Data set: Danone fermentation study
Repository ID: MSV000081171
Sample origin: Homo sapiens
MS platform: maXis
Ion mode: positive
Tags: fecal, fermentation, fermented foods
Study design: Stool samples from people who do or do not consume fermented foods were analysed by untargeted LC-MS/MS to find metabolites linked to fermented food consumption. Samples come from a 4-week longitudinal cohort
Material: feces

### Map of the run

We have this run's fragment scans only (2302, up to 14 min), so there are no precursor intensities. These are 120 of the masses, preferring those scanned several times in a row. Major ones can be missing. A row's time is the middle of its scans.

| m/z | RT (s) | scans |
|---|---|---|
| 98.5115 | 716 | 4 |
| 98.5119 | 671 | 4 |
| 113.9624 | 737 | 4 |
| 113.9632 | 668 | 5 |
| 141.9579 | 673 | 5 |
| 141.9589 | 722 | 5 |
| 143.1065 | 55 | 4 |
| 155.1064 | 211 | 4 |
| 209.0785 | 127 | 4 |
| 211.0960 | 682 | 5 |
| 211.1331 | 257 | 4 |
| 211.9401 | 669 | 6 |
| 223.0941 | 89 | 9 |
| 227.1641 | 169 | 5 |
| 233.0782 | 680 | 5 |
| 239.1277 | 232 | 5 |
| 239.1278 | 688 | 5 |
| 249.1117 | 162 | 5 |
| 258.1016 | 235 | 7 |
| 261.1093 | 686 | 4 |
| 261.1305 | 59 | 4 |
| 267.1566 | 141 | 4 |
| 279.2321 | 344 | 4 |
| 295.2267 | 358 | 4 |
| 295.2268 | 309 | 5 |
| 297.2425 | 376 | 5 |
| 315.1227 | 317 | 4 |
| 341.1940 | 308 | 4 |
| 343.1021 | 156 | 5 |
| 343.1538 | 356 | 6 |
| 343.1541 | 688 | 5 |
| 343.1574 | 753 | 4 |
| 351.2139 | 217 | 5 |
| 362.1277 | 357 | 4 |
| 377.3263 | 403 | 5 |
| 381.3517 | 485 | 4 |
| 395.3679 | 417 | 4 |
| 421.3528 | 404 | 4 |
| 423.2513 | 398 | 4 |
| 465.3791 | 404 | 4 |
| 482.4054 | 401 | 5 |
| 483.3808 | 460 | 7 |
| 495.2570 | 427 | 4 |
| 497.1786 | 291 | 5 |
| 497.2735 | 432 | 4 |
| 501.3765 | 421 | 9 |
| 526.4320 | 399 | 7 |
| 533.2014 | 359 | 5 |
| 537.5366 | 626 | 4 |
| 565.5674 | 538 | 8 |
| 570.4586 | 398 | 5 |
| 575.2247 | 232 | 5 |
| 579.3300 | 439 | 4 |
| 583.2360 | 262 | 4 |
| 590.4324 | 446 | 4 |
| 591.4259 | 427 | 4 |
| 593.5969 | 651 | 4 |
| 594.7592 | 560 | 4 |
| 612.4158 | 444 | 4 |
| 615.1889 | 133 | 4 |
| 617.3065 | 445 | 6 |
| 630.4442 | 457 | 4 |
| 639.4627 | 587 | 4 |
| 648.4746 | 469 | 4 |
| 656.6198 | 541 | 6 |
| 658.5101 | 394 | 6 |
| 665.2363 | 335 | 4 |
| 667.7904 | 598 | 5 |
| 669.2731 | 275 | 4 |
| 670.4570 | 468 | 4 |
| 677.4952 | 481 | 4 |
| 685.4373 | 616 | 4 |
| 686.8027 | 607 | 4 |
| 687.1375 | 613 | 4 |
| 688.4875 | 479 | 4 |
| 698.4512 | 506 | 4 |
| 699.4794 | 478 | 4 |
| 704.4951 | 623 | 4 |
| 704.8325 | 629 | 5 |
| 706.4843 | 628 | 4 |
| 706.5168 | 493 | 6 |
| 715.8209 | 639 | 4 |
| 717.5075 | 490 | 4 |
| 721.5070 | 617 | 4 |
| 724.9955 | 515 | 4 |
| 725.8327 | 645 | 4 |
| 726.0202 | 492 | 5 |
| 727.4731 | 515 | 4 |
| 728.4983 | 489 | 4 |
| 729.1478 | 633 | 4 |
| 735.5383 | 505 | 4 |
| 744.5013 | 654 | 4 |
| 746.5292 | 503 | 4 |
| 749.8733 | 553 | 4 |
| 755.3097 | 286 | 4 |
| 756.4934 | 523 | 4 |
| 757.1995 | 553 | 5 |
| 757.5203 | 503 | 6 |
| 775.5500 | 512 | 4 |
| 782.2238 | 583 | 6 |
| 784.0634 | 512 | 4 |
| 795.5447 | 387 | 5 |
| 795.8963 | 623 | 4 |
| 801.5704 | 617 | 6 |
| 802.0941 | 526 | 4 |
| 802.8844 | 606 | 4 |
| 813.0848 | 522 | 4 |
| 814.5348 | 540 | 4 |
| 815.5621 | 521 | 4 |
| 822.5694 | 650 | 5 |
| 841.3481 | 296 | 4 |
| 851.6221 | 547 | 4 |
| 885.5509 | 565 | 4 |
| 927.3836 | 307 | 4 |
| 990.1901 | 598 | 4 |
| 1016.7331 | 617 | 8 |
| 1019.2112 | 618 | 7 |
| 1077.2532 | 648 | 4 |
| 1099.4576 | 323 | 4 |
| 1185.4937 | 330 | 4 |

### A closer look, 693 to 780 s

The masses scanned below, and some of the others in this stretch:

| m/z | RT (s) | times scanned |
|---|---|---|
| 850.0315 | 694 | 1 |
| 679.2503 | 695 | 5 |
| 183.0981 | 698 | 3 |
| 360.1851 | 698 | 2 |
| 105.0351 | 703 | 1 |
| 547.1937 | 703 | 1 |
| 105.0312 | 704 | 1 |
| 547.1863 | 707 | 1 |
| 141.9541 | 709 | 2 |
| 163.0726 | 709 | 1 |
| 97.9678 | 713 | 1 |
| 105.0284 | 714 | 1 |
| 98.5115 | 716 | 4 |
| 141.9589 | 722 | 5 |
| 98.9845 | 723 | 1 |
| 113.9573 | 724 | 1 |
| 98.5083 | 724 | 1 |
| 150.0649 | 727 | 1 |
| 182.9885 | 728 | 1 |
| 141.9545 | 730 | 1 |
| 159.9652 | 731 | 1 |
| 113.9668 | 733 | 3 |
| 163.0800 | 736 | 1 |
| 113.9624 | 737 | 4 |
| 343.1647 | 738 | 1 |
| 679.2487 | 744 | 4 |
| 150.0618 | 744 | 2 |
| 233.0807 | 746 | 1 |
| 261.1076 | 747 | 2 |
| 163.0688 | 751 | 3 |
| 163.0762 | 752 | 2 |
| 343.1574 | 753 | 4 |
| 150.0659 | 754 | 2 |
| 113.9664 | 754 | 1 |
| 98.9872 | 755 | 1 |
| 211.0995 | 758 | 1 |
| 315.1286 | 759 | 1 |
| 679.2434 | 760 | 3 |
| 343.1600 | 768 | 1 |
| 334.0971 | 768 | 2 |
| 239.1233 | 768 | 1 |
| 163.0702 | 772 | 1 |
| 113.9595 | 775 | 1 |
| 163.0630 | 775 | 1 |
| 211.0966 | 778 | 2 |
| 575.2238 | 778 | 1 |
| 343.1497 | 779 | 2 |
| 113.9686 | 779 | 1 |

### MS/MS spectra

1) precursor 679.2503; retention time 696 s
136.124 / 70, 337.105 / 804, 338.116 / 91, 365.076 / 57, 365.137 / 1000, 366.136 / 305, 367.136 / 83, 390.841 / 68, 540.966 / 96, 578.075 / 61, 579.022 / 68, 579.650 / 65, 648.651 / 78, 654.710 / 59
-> Tentative formulas, best first: C35H39N2O12+, score 0.08. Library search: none.

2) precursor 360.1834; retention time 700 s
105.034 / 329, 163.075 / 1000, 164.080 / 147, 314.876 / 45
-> Tentative formulas, best first: C17H30NO5S+, score 0.13. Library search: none.

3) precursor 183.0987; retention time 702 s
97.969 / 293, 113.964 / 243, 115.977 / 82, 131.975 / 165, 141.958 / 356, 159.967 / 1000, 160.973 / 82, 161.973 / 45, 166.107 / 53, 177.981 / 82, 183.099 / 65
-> Reads as inorganic or metal-containing ion.

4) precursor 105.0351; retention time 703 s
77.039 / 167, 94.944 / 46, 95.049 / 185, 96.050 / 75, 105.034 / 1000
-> Ion formula probably C7H5O+.

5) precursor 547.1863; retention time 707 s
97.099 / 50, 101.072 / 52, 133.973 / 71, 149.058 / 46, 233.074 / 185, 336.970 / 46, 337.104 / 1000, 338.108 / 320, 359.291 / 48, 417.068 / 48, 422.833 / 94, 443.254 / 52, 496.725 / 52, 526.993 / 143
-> Ion formula probably C30H31N2O6S+. A better scan would help confirm this.
Ranked candidates for C30H30N2O6S [M+H]+:
  CCOC(Cc1ccc(OCc2ccc(Sc3ccc(-c4cc(C(=O)NC)no4)cc3)cc2C)cc1)C(=O)O, p=0.14
  something else, p=0.86
Assigned peaks:
  133.973 C2NO6+
  233.074 C12H13N2OS+
  337.104 C24H17S+

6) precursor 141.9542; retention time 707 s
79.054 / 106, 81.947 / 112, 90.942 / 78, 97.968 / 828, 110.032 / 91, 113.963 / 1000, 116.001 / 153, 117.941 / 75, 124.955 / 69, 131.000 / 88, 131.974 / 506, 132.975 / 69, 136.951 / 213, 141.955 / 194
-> Reads as inorganic or metal-containing ion.

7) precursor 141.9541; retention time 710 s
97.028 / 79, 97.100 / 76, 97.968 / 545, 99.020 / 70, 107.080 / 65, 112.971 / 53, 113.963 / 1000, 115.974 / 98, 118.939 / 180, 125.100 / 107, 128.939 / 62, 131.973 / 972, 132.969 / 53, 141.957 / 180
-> Reads as inorganic or metal-containing ion.

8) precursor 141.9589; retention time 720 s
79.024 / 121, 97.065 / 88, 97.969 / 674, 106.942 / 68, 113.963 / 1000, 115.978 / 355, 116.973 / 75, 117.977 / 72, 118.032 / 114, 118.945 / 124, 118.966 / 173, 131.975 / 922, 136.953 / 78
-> Reads as inorganic or metal-containing ion.

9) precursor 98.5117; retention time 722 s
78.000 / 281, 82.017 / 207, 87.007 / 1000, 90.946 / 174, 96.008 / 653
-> Formula: undetermined. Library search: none.

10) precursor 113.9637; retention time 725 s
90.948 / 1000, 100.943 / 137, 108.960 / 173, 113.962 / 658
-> Probably not a sample metabolite as such: iron adduct ion, FeC2H4NO+.

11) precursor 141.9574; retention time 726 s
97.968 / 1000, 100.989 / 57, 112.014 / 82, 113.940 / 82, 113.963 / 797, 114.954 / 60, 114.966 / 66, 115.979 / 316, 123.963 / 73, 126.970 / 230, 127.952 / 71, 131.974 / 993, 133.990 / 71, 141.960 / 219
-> Reads as inorganic or metal-containing ion.

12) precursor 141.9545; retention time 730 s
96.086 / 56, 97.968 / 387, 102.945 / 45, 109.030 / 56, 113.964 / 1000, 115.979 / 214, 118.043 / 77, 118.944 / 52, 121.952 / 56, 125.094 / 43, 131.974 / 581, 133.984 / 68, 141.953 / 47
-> Reads as inorganic or metal-containing ion.

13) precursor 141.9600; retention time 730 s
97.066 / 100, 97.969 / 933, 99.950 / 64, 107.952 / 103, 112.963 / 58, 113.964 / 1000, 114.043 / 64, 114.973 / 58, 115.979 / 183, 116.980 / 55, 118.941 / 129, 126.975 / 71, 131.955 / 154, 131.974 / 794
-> Reads as inorganic or metal-containing ion.

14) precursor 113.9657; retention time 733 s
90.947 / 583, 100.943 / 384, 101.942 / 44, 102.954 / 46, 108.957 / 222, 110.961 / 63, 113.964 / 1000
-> Probably not a sample metabolite as such: iron adduct ion, FeC2H4NO+.

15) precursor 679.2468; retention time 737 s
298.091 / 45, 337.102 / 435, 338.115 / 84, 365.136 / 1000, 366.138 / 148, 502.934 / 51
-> Ion formula probably C35H35N8O5S+. A better scan would help confirm this.
Ranked candidates for C35H34N8O5S [M+H]+:
  [C-]#[N+]C(=Cc1cc2c(s1)-c1ccc(N(C)CCOC(=O)NCc3ccc(COc4nc(N)nc5nc[nH]c45)cc3)cc1C2(C)C)C(=O)OC, p=0.13
  COC(=O)C(C#N)=Cc1cc2c(s1)-c1ccc(N(C)CCOC(=O)NCc3ccc(COc4nc(N)nc5nc[nH]c45)cc3)cc1C2(C)C, p=0.07
  something else, p=0.80

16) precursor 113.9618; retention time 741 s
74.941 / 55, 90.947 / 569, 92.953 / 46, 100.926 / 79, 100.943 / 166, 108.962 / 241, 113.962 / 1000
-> Reads as inorganic or metal-containing ion.

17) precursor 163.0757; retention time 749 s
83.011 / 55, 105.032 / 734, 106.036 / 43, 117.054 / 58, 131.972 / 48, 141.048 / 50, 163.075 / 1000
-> Ion formula probably C10H11O2+. A better scan would help confirm this.

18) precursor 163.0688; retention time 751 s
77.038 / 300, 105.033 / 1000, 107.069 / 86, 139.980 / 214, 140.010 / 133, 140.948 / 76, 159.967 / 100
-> Low-mass fragments fit 107.069 C4H11O3+. Formula: undetermined. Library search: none.

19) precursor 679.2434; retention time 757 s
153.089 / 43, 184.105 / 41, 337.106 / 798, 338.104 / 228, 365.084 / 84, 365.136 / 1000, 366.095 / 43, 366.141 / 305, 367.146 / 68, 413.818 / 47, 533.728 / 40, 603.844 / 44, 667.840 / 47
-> Ion formula probably C35H35N8O5S+. A better scan would help confirm this.
Ranked candidates for C35H34N8O5S [M+H]+:
  [C-]#[N+]C(=Cc1cc2c(s1)-c1ccc(N(C)CCOC(=O)NCc3ccc(COc4nc(N)nc5nc[nH]c45)cc3)cc1C2(C)C)C(=O)OC, p=0.19
  COC(=O)C(C#N)=Cc1cc2c(s1)-c1ccc(N(C)CCOC(=O)NCc3ccc(COc4nc(N)nc5nc[nH]c45)cc3)cc1C2(C)C, p=0.07
  something else, p=0.74

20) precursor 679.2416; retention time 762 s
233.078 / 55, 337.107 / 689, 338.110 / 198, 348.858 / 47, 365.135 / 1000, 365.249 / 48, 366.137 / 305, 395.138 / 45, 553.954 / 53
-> Ion formula probably C35H35N8O5S+. A better scan would help confirm this.
Ranked candidates for C35H34N8O5S [M+H]+:
  [C-]#[N+]C(=Cc1cc2c(s1)-c1ccc(N(C)CCOC(=O)NCc3ccc(COc4nc(N)nc5nc[nH]c45)cc3)cc1C2(C)C)C(=O)OC, p=0.21
  COC(=O)C(C#N)=Cc1cc2c(s1)-c1ccc(N(C)CCOC(=O)NCc3ccc(COc4nc(N)nc5nc[nH]c45)cc3)cc1C2(C)C, p=0.10
  something else, p=0.69

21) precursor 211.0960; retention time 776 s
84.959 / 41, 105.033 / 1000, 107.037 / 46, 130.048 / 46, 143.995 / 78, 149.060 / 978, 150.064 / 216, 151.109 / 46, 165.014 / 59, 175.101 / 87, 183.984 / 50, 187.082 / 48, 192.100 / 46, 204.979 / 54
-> Likely 2-(2-Hydroxyethoxy)ethyl benzoate, O=C(OCCOCCO)c1ccccc1 (C11H14O4, [M+H]+). Class: Benzene and substituted derivatives. A better scan would help confirm this.
Ranked candidates for C11H14O4 [M+H]+:
  2-(2-Hydroxyethoxy)ethyl benzoate, O=C(OCCOCCO)c1ccccc1, p=0.73
  something else, p=0.27
Assigned peaks:
  105.033 C7H5O+ benzoyl
  149.060 C9H9O2+ loss of C2H6O2

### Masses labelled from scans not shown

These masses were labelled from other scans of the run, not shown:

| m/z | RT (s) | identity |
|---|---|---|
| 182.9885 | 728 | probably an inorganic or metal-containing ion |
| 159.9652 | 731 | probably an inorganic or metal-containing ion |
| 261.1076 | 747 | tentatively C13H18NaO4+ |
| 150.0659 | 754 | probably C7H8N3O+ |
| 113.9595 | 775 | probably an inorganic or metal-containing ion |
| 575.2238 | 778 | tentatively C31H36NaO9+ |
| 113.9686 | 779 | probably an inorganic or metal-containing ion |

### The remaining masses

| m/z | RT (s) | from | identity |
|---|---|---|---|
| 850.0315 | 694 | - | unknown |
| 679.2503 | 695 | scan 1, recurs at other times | unknown (perhaps background, or a peak's tail) |
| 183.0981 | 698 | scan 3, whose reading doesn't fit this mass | unknown |
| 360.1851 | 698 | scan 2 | unknown |
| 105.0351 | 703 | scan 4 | tentatively C7H5O+ |
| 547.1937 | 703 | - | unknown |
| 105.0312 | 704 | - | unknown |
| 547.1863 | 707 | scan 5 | tentatively C30H31N2O6S+ |
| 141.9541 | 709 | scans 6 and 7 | probably an inorganic or metal-containing ion |
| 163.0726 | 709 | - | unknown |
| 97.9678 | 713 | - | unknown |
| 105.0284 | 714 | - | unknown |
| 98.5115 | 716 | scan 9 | unknown |
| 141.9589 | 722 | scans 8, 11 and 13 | probably an inorganic or metal-containing ion |
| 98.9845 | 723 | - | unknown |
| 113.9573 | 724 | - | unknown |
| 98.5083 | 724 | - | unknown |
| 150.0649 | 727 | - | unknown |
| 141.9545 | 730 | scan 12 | probably an inorganic or metal-containing ion |
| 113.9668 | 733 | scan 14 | probably an iron adduct ion |
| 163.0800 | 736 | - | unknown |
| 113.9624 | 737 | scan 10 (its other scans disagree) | probably an iron adduct ion |
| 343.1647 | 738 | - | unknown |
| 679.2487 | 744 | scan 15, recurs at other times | tentatively C35H35N8O5S+ (perhaps background, or a peak's tail) |
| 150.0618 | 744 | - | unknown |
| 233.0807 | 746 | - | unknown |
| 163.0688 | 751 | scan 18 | unknown |
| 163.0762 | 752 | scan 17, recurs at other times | tentatively C10H11O2+ (perhaps background, or a peak's tail) |
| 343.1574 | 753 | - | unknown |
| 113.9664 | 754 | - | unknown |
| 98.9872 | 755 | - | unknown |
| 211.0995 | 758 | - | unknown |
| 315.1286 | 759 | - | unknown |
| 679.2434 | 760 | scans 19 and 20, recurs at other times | tentatively C35H35N8O5S+ (perhaps background, or a peak's tail) |
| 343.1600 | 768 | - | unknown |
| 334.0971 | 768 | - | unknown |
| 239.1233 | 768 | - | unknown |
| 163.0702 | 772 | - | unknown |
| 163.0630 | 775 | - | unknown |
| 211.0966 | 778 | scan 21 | likely 2-(2-Hydroxyethoxy)ethyl benzoate, C11H14O4 [M+H]+, usually a lab contaminant |
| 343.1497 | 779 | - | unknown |